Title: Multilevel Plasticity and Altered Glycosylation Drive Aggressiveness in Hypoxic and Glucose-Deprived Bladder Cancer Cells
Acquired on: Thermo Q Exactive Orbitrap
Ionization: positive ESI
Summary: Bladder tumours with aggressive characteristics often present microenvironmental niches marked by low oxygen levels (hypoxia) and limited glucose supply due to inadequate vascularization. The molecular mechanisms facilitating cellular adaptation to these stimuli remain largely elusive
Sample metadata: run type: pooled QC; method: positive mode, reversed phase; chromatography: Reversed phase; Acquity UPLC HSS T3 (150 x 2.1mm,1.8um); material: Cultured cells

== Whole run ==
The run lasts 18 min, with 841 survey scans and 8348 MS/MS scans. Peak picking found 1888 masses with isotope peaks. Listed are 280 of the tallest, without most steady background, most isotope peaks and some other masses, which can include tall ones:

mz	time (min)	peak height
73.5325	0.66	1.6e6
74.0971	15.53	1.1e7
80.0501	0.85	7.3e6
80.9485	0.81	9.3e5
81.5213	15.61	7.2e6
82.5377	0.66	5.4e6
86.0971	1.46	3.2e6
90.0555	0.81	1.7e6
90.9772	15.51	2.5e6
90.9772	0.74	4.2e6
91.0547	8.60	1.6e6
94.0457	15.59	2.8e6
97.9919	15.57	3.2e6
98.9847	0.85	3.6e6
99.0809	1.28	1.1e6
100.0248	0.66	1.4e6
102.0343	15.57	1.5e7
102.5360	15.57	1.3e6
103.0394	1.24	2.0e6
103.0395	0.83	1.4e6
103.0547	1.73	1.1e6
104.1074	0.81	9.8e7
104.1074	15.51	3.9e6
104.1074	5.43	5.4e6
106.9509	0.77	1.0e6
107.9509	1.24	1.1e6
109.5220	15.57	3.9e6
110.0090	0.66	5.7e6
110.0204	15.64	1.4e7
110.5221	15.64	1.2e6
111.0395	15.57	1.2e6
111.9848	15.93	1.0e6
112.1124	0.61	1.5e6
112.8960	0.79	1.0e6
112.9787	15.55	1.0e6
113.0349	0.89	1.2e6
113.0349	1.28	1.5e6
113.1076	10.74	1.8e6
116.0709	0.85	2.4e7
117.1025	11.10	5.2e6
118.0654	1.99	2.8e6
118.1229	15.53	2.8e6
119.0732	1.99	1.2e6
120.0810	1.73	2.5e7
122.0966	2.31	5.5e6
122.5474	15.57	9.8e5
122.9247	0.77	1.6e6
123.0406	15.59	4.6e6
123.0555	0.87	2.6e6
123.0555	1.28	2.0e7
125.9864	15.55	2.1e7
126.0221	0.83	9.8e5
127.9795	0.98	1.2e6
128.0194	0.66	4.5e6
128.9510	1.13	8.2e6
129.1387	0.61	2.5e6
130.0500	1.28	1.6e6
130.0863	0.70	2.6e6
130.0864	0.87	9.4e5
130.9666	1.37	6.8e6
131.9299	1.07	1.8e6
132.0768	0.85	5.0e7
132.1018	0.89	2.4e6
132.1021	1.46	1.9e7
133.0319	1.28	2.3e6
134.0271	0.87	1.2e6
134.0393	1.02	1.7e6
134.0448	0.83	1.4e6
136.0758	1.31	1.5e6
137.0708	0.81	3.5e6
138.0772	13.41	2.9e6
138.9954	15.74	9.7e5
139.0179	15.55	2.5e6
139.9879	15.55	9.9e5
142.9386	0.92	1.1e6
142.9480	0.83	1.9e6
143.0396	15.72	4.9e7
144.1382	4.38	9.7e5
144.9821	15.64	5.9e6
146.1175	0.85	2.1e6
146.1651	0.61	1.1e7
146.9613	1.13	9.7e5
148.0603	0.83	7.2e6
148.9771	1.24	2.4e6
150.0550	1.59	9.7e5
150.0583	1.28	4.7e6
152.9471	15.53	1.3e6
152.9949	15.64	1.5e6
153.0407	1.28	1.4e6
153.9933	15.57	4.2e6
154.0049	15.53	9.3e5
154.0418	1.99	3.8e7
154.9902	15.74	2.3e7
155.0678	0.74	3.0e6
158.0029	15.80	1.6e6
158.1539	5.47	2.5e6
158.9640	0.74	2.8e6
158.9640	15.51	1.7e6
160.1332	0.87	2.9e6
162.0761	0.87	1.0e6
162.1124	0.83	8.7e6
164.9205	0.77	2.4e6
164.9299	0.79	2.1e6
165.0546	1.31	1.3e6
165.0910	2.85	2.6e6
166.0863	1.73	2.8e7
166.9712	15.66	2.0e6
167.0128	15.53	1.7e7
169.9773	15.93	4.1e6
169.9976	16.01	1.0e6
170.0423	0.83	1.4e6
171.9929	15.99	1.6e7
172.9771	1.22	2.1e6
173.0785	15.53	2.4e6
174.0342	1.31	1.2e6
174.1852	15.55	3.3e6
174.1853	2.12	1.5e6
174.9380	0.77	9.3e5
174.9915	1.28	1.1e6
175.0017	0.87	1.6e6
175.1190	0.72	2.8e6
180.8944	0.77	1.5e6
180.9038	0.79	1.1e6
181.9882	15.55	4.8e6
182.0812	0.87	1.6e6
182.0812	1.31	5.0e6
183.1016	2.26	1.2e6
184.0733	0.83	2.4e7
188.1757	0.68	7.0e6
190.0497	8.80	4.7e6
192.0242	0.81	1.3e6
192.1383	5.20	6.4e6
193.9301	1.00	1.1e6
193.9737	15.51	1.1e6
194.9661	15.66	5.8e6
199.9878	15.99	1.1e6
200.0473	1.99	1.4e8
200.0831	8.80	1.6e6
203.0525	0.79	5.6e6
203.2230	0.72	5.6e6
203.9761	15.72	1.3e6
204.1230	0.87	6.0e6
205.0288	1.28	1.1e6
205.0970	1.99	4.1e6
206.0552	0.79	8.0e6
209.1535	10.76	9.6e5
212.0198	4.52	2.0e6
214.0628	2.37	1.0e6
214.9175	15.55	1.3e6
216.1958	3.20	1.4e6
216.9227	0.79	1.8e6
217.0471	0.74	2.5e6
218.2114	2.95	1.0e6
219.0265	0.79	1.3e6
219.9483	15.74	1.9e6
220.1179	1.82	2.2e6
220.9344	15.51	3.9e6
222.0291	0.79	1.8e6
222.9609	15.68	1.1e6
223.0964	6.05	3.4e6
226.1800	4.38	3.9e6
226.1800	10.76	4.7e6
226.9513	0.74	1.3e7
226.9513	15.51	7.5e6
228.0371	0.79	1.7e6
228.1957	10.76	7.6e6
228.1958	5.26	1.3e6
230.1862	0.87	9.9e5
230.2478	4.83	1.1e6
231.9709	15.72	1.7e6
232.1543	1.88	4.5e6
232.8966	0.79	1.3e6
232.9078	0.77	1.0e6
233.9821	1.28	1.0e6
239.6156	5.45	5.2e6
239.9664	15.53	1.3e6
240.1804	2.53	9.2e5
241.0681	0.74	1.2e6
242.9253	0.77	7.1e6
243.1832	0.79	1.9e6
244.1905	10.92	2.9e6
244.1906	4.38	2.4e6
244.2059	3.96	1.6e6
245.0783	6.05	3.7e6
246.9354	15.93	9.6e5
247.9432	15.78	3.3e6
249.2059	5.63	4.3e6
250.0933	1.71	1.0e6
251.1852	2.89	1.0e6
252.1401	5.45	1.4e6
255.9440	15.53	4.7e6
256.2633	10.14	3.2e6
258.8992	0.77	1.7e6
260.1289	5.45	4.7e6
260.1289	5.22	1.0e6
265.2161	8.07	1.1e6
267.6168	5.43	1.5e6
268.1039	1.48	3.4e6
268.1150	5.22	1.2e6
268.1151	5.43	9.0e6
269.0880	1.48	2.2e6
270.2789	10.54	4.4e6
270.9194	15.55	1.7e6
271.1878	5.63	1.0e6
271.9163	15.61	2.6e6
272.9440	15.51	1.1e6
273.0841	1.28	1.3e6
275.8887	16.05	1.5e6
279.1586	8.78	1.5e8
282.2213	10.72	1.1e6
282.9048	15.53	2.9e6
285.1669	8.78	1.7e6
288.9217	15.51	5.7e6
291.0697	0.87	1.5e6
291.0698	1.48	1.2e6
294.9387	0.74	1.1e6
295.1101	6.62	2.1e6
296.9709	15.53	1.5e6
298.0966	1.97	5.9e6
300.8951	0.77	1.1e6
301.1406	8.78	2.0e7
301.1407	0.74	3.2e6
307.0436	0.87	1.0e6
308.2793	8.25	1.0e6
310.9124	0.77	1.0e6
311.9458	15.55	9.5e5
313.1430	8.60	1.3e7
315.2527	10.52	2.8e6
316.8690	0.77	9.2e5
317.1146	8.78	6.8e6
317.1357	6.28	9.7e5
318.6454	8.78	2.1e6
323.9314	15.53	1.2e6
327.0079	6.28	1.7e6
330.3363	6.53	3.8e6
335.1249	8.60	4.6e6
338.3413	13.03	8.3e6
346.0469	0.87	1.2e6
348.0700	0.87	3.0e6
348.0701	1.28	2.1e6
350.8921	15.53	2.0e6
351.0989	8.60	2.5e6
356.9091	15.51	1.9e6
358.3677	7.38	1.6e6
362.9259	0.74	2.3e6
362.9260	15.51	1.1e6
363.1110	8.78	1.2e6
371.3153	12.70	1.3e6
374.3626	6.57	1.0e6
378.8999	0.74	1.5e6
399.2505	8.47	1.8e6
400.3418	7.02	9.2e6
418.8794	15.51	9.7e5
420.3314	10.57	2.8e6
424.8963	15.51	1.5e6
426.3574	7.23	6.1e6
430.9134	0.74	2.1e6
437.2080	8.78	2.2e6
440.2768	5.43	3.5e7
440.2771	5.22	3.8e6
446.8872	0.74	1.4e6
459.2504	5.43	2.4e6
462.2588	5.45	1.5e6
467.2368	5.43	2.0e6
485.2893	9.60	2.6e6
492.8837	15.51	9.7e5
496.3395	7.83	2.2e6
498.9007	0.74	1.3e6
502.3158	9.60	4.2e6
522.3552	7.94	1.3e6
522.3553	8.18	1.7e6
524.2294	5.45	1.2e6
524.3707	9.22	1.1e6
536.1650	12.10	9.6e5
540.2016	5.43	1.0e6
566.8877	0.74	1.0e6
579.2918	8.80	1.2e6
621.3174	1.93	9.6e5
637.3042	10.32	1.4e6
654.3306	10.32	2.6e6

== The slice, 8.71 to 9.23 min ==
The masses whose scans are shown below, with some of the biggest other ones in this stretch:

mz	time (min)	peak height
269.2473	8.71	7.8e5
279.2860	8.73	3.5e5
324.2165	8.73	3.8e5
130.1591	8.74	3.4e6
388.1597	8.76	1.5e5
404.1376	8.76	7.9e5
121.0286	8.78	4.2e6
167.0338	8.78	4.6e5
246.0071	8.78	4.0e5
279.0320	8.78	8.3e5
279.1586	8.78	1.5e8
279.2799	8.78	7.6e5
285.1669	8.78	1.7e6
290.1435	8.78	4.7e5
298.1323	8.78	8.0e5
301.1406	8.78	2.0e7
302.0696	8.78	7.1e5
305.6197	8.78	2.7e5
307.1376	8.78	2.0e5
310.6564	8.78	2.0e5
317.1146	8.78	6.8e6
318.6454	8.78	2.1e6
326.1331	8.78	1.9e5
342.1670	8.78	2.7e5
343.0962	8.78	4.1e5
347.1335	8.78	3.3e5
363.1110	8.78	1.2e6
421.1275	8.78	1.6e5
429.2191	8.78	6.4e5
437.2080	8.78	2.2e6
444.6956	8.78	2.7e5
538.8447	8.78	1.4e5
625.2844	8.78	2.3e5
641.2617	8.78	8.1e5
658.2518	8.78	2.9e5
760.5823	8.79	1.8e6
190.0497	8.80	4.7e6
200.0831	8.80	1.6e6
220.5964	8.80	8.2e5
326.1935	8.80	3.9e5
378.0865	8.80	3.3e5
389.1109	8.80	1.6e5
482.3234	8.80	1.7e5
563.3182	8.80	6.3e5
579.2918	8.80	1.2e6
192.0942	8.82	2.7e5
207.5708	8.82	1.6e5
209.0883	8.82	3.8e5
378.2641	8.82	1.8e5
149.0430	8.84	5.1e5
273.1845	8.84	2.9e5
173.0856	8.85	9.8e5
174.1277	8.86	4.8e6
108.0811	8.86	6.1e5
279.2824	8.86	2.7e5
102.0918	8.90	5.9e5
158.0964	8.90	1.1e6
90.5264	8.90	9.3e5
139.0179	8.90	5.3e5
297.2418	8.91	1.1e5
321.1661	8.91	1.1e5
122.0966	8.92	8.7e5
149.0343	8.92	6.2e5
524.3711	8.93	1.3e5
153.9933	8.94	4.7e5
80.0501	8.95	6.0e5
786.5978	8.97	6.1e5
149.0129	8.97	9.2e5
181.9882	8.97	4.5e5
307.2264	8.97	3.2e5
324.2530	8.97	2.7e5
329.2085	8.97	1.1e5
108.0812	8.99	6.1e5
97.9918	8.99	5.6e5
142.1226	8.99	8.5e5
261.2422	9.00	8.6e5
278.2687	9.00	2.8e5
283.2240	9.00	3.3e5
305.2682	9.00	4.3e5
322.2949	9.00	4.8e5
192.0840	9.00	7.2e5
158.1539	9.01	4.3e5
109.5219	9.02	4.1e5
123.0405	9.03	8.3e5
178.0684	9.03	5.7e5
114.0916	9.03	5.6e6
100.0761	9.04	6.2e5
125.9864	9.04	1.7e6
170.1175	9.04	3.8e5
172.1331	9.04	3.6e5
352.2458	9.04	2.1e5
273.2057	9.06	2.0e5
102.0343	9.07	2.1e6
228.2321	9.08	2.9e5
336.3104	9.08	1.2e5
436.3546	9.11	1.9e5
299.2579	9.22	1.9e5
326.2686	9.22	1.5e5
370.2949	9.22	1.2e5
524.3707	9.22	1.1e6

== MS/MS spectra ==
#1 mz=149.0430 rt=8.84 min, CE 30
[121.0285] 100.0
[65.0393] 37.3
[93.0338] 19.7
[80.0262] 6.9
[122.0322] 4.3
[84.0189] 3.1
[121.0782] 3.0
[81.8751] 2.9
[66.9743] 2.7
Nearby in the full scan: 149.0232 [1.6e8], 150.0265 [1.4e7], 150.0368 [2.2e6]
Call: Small ions: 65.0393 C5H5+. The spectrum may be mixed.

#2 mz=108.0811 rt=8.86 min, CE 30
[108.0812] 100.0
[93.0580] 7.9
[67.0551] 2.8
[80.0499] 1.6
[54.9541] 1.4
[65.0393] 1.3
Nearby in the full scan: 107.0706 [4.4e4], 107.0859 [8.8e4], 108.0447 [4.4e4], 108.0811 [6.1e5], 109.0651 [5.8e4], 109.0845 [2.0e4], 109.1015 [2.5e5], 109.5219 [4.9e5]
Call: The ion is C7H10N+. Estimated probability 1.00.

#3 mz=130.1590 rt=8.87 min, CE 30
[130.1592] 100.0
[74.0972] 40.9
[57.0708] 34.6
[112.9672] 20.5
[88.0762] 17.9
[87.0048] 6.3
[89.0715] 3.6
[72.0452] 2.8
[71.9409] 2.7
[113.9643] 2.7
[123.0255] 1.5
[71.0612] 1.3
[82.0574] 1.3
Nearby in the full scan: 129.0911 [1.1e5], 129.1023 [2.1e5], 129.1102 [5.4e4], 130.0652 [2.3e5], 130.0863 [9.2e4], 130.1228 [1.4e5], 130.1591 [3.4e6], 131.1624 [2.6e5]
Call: Assigned ions: 74.0972 C4H12N+, 57.0708 C4H9+. The ion is C8H20N+. Estimated probability 0.99. Likely class: Organonitrogen compounds.

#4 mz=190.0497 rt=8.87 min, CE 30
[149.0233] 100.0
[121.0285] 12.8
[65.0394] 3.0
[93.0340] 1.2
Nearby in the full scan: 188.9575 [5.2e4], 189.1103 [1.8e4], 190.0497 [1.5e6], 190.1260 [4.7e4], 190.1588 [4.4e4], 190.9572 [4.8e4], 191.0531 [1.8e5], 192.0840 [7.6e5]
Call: The ion is C10H8NO3+. Estimated probability 0.99.

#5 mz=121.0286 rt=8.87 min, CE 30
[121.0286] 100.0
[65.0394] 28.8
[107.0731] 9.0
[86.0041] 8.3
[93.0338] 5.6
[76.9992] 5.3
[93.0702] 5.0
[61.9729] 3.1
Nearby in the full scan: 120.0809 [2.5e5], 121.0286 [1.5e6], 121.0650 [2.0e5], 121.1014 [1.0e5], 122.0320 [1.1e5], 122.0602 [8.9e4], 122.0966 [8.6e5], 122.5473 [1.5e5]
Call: Elutes with scan 4, whose fragments include this mass, so it may be a piece formed before the scan. From this scan alone: The ion is C7H5O2+. Estimated probability 0.97.

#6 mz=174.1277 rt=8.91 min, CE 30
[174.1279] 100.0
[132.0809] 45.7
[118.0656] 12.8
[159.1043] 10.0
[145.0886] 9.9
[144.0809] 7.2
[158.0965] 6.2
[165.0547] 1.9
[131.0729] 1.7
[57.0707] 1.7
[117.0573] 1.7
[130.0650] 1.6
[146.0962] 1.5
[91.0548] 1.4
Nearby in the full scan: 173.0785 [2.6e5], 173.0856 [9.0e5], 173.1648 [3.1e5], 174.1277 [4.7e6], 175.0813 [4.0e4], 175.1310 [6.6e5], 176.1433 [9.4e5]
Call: Fragments: 158.0965 C11H12N+, 144.0809 C10H10N+, 132.0809 C9H10N+, 118.0656 C8H8N+. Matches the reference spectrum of 2,2,4-Trimethyl-1,2-dihydroquinoline. Formula C12H15N, ion [M+H]+, structure CC1=CC(C)(C)Nc2ccccc21.

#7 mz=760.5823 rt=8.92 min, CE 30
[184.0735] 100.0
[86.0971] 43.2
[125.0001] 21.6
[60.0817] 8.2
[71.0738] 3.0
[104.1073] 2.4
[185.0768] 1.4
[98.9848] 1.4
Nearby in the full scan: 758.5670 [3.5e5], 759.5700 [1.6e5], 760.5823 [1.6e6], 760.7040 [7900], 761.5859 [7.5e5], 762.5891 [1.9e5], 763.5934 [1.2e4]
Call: Fragments are those of a phosphatidylcholine. Mass fits PC 34:1, C42H82NO8P, as [M+H]+. Sum composition; the individual chains are not resolved.

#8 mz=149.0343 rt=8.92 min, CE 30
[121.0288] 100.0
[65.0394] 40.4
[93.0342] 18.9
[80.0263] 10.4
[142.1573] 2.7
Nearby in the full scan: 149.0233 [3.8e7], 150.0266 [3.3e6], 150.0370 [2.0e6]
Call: Small ions: 93.0342 C6H5O+, 65.0394 C5H5+. The spectrum may be mixed.

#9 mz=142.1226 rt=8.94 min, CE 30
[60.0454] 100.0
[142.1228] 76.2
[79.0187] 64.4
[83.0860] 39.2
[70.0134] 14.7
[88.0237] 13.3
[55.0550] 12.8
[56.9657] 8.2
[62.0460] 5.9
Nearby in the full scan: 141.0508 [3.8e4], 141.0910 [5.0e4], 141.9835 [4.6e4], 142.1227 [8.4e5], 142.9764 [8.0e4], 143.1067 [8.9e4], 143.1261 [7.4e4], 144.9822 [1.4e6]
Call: Tentatively N-Cyclohexylacetamide, CC(=O)NC1CCCCC1 (C8H15NO, [M+H]+). Estimated probability 0.63.
Structure candidates for C8H15NO [M+H]+, most likely first: 0.63 N-Cyclohexylacetamide, CC(=O)NC1CCCCC1; 0.37 something else

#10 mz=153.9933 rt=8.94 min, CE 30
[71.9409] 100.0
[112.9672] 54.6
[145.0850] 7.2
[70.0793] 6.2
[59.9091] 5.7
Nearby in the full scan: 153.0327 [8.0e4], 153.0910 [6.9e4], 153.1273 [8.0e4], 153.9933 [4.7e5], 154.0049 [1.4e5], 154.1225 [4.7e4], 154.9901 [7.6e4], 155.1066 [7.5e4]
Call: Likely inorganic or metal-containing ion. Estimated probability 0.65.

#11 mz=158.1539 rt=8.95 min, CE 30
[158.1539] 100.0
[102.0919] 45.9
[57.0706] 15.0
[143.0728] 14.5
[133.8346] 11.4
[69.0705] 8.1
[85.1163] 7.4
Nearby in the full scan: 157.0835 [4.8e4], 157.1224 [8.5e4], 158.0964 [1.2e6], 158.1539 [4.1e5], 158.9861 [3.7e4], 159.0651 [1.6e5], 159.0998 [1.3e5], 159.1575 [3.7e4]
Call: Assigned ions: 102.0919 C5H12NO+, 57.0706 C4H9+. The ion is C9H20NO+. Estimated probability 0.94.
Structure candidates for C9H19NO [M+H]+, most likely first: 0.44 N,N-dibutylformamide, CCCCN(C=O)CCCC; 0.56 something else

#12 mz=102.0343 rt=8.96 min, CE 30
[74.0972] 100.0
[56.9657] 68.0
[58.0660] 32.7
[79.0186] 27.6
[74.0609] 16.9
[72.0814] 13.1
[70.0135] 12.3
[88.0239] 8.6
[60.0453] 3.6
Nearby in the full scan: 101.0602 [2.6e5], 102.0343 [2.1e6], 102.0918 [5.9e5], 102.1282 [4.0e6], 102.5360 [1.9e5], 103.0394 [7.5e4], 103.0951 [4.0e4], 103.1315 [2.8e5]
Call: Unassigned. The spectrum may be mixed.

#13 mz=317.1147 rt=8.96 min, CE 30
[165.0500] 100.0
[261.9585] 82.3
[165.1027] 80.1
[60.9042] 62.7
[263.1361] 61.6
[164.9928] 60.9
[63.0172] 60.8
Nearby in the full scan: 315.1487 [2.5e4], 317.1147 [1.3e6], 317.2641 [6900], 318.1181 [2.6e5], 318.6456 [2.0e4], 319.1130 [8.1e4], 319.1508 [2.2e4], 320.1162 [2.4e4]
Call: The ion is C16H22KO4+. This ion alone may not settle the call. Much of the strong signal is not assigned to this ion.

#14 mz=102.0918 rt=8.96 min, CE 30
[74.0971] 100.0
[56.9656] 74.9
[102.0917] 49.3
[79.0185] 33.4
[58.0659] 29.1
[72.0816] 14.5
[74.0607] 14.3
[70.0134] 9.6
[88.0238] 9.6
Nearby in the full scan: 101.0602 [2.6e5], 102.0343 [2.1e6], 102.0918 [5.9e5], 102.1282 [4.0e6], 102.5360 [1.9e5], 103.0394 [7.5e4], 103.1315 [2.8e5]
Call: Tentative composition C5H12NO+. Estimated probability 0.83. The spectrum may be mixed.

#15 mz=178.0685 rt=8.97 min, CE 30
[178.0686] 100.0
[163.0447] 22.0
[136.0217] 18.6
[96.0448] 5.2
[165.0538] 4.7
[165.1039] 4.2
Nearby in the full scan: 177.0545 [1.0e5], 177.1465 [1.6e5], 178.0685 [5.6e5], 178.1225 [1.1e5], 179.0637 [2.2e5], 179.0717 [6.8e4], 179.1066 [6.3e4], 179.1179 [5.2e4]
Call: The ion is C10H12NS+. A better scan would help confirm this. Estimated probability 0.96.

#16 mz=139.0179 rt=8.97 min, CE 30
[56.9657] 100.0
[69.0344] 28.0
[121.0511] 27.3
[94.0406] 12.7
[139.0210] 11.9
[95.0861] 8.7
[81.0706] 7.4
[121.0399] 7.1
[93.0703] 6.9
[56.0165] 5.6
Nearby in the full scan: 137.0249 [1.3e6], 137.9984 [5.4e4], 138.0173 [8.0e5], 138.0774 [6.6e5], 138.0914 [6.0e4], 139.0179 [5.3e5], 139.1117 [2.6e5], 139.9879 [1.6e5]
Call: Unassigned.

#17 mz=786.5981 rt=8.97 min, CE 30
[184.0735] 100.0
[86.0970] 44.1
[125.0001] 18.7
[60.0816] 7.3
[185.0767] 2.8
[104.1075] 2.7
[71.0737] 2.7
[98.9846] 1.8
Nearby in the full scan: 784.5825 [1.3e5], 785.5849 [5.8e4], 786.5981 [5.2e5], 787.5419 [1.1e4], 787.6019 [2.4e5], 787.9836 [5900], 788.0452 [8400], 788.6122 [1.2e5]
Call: PC 36:2, C44H84NO8P, [M+H]+; phosphatidylcholine by its class-specific fragments. Only the total of carbons and double bonds is known.

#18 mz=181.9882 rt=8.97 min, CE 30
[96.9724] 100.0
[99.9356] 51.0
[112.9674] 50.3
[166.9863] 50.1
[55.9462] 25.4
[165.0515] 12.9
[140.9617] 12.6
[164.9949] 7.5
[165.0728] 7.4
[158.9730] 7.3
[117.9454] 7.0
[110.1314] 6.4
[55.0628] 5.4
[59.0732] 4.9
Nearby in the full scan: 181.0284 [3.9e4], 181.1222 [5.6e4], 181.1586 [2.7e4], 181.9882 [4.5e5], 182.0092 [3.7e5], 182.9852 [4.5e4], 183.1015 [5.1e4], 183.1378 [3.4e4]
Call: Likely inorganic or metal-containing ion. Estimated probability 0.80.

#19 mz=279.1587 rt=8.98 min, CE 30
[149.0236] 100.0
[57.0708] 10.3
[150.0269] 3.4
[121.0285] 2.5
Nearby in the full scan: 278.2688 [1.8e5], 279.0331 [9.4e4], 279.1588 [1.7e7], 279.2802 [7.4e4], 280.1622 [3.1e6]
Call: Comes out with scan 13, and the two masses fit one molecule, C16H22O4, as [M+K]+ there and [M+H]+ here. Tentatively Dibutyl phthalate, CCCCOC(=O)c1ccccc1C(=O)OCCCC or a related isomer (C16H22O4, [M+H]+). Estimated probability 0.68. Likely class: Benzene and substituted derivatives.

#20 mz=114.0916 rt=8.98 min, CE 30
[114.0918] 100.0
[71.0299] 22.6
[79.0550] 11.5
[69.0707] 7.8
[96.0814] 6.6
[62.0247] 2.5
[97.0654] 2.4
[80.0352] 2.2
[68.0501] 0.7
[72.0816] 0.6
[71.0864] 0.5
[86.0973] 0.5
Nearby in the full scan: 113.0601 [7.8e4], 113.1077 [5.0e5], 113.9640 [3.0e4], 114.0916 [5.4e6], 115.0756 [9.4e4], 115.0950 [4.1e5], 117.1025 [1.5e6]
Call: Assigned ions: 96.0814 C6H10N+, 79.0550 C6H7+, 69.0707 C5H9+. The ion is C6H12NO+. Estimated probability 1.00.

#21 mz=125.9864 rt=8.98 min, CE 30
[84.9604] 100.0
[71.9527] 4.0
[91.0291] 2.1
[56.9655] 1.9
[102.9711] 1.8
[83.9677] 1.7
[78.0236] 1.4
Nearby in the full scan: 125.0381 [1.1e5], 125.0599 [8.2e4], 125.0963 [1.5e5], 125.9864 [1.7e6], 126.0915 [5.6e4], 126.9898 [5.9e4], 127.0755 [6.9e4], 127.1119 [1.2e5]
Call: Reads as calcium adduct ion (CaC3H4NO2+). Estimated probability 0.65.

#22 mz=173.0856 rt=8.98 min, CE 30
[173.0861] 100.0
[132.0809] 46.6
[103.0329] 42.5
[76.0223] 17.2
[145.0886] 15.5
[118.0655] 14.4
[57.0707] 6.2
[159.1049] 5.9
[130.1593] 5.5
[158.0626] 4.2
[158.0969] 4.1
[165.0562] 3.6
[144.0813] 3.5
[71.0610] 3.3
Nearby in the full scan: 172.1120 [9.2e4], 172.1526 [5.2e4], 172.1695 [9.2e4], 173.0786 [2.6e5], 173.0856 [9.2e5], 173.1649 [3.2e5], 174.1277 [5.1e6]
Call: Tentative composition C6H13N4S+.

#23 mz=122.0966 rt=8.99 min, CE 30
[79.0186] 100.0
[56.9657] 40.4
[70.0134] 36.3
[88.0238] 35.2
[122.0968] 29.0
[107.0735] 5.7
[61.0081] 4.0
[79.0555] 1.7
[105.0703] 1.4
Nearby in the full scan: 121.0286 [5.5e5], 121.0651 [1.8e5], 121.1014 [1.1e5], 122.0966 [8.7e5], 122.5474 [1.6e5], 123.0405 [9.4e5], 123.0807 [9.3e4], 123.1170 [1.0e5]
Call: The ion is C8H12N+. A better scan would help confirm this. Much of the strong signal is not assigned to this ion.

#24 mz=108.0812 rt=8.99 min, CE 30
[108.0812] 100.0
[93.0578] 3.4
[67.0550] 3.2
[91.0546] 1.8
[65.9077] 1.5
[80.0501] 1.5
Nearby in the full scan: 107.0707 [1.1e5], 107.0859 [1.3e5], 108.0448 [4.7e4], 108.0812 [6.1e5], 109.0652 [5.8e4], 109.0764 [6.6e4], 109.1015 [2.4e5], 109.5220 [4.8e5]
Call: Assigned product ions: 91.0546 C7H7+, 67.0550 C5H7+. The ion is C7H10N+. Estimated probability 0.91.

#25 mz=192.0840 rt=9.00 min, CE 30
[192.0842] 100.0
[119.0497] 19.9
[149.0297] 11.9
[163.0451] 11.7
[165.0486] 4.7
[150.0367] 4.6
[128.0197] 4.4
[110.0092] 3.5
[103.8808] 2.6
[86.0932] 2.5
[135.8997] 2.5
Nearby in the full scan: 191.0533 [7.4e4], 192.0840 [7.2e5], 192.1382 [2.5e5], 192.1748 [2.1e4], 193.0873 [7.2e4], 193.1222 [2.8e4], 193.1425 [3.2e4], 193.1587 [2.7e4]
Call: Tentative composition C11H14NS+. This spectrum alone may not be enough to confirm it.

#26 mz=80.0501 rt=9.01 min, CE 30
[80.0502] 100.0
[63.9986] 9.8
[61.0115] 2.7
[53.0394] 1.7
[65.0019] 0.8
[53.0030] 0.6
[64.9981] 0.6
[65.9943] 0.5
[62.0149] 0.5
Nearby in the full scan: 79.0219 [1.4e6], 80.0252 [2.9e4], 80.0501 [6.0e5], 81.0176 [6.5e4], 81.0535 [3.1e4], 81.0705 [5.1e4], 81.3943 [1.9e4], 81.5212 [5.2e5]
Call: Mass differences fit HCN to 53.0394. Small ions: 53.0394 C4H5+.

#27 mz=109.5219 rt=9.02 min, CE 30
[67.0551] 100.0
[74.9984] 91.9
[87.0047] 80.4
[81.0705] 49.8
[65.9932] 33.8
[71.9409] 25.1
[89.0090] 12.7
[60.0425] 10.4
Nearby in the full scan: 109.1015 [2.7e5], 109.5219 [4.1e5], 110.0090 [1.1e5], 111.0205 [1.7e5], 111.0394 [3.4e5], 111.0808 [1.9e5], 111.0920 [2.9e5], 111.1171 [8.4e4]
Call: Unknown. The spectrum may be mixed.

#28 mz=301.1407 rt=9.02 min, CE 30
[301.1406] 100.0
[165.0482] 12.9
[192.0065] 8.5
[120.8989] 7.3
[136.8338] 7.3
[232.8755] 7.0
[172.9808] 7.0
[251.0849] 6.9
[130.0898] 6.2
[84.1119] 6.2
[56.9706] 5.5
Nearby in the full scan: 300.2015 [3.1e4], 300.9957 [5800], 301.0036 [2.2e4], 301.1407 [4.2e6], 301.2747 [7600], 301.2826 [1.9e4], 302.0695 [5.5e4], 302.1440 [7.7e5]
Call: Elutes with scan 19, and the two masses fit one molecule, C16H22O4, as [M+H]+ there and [M+Na]+ here. So this ion is probably C16H22NaO4+.

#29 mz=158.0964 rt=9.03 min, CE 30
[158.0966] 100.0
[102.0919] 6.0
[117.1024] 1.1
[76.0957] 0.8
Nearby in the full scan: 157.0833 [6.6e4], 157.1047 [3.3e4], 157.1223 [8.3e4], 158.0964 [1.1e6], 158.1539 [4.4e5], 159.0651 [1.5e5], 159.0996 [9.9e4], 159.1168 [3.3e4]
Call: Tentative composition C11H12N+. A better scan would help confirm this.

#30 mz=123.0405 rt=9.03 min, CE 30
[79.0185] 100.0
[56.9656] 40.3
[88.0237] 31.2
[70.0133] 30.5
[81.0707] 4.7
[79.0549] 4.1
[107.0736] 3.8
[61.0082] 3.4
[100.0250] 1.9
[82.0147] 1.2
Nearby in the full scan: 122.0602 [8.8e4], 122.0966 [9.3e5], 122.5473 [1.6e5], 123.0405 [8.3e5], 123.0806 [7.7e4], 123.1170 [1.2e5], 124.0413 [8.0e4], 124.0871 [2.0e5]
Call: Reads as magnesium adduct ion (MgC4H7N2O+). Estimated probability 0.75.

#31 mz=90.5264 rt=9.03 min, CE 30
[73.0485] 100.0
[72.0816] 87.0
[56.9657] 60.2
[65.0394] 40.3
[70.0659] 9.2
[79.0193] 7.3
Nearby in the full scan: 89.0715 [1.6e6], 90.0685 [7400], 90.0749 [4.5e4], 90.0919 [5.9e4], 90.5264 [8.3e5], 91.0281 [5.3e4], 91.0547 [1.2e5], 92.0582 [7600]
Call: Unknown.

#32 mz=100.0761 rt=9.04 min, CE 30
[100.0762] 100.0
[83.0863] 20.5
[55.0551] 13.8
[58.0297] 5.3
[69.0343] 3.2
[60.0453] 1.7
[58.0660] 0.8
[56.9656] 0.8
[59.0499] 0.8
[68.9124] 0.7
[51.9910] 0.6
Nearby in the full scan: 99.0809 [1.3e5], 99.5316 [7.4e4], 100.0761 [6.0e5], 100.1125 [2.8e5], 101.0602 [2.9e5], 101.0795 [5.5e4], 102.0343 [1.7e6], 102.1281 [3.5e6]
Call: Tentative composition C5H10NO+. Estimated probability 0.88.
Structure candidates for C5H9NO [M+H]+, most likely first: 0.10 alpha-Valerolactam, CCCC1NC1=O; 0.90 something else

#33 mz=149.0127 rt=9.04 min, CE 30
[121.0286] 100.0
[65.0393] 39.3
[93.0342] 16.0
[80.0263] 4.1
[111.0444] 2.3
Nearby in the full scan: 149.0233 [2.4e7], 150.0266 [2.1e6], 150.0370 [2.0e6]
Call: No annotation. The spectrum may be mixed.

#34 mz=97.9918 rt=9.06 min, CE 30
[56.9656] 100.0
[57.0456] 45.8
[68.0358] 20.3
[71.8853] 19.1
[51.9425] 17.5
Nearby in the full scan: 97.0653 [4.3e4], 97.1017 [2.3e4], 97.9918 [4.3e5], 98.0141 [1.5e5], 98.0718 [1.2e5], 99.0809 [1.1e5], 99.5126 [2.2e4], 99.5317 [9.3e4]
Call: Likely inorganic or metal-containing ion. Estimated probability 0.65.

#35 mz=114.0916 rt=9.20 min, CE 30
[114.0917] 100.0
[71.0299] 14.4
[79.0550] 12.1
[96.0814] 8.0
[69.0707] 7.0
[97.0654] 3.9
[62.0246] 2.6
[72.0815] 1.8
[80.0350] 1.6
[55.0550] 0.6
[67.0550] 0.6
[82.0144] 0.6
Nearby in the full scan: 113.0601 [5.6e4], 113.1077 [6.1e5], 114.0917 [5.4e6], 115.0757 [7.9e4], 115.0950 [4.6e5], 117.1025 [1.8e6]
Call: Assigned ions: 96.0814 C6H10N+, 79.0550 C6H7+. The ion is C6H12NO+. Estimated probability 1.00.

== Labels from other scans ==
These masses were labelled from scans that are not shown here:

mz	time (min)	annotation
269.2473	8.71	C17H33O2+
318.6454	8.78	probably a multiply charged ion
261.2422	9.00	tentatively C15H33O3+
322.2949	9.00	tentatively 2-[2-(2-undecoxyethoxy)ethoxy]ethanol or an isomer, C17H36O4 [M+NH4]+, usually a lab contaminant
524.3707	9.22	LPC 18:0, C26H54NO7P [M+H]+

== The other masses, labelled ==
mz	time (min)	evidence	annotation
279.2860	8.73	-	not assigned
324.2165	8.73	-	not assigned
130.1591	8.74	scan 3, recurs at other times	C8H20N+ (perhaps background, or a peak's tail)
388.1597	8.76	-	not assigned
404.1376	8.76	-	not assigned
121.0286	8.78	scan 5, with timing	C7H5O2+, probably an in-source fragment of the molecule that gives 190.0497 (C10H8NO3+)
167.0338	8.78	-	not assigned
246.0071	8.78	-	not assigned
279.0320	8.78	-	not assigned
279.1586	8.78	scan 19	tentatively Dibutyl phthalate or an isomer, C16H22O4 [M+H]+, usually a lab contaminant
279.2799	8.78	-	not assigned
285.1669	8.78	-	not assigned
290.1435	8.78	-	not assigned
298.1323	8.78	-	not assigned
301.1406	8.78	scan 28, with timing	probably [M+Na]+ of the molecule that gives 279.1586 (tentatively Dibutyl phthalate or an isomer), usually a lab contaminant
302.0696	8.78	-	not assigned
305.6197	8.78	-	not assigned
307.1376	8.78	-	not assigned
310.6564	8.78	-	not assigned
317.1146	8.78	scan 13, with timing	probably [M+K]+ of the molecule that gives 279.1586 (tentatively Dibutyl phthalate or an isomer), usually a lab contaminant
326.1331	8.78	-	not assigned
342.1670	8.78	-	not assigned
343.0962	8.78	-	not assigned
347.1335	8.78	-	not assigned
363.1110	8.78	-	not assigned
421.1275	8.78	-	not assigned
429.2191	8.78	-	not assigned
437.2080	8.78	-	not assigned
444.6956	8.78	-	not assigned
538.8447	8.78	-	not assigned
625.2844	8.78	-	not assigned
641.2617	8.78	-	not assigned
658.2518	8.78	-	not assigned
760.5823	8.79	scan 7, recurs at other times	PC 34:1, C42H82NO8P [M+H]+ (perhaps background, or a peak's tail)
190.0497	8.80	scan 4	C10H8NO3+
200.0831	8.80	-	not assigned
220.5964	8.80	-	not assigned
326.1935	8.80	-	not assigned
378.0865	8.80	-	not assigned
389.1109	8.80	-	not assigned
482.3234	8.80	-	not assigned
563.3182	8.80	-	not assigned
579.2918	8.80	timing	probably [2M+Na]+ of the molecule that gives 279.1586 (tentatively Dibutyl phthalate or an isomer), usually a lab contaminant
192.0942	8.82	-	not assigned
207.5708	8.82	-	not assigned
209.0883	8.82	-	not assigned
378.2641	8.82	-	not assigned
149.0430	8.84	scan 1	not assigned
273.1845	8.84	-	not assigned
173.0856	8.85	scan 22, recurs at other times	tentatively C6H13N4S+ (perhaps background, or a peak's tail)
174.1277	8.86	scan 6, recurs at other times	putatively 2,2,4-Trimethyl-1,2-dihydroquinoline, C12H15N [M+H]+, usually a lab contaminant (perhaps background, or a peak's tail)
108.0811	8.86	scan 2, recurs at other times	C7H10N+ (perhaps background, or a peak's tail)
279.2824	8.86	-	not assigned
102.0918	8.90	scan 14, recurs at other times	tentatively C5H12NO+ (the spectrum may be mixed) (perhaps background, or a peak's tail)
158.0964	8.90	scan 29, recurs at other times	tentatively C11H12N+ (perhaps background, or a peak's tail)
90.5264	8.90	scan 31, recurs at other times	not assigned (perhaps background, or a peak's tail)
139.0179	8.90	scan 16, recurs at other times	not assigned (perhaps background, or a peak's tail)
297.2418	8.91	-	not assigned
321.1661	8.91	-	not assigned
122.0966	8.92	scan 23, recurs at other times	probably C8H12N+ (the spectrum may be mixed) (perhaps background, or a peak's tail)
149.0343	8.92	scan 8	not assigned
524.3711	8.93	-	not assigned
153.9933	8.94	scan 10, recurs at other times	probably an inorganic or metal-containing ion (perhaps background, or a peak's tail)
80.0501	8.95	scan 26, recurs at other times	not assigned (perhaps background, or a peak's tail)
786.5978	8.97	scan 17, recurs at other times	PC 36:2, C44H84NO8P [M+H]+ (perhaps background, or a peak's tail)
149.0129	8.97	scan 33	not assigned
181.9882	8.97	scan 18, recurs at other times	probably an inorganic or metal-containing ion (perhaps background, or a peak's tail)
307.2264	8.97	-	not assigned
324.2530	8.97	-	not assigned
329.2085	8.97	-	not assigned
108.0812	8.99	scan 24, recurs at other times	C7H10N+ (perhaps background, or a peak's tail)
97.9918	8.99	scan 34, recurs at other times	probably an inorganic or metal-containing ion (perhaps background, or a peak's tail)
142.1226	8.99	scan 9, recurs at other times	tentatively N-Cyclohexylacetamide, C8H15NO [M+H]+, usually a lab contaminant (perhaps background, or a peak's tail)
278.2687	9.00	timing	probably [M+NH4]+ of the molecule that gives 261.2422 (tentatively C15H32O3)
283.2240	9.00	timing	probably [M+Na]+ of the molecule that gives 261.2422 (tentatively C15H32O3)
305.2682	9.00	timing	probably [M+H]+ of the molecule that gives 322.2949 (tentatively 2-[2-(2-undecoxyethoxy)ethoxy]ethanol or an isomer), usually a lab contaminant
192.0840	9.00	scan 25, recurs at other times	tentatively C11H14NS+ (perhaps background, or a peak's tail)
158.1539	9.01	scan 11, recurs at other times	C9H20NO+ (perhaps background, or a peak's tail)
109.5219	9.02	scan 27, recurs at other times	not assigned (perhaps background, or a peak's tail)
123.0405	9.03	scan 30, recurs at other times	probably a magnesium adduct ion (perhaps background, or a peak's tail)
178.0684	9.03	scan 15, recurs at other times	probably C10H12NS+ (perhaps background, or a peak's tail)
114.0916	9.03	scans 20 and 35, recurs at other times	C6H12NO+ (perhaps background, or a peak's tail)
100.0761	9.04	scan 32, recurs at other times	tentatively C5H10NO+ (perhaps background, or a peak's tail)
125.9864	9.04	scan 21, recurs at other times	probably a calcium adduct ion (perhaps background, or a peak's tail)
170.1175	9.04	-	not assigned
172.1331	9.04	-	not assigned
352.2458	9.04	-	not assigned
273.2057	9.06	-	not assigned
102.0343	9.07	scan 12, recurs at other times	not assigned (perhaps background, or a peak's tail)
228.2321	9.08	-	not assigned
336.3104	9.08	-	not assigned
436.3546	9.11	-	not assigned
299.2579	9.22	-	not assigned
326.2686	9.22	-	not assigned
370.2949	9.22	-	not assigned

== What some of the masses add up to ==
- At 8.78 min, 4 masses probably come from one molecule, tentatively Dibutyl phthalate or an isomer (C16H22O4), usually a lab contaminant: 279.1586 [M+H]+, 301.1406 [M+Na]+, 317.1146 [M+K]+ and 579.2918 [2M+Na]+.
- At 9.00 min, 2 masses probably come from one molecule, tentatively 2-[2-(2-undecoxyethoxy)ethoxy]ethanol or an isomer (C17H36O4), usually a lab contaminant: 322.2949 [M+NH4]+ and 305.2682 [M+H]+.
- At 9.00 min, 3 masses probably come from one molecule, C15H32O3: 261.2422 [M+H]+, 283.2240 [M+Na]+ and 278.2687 [M+NH4]+.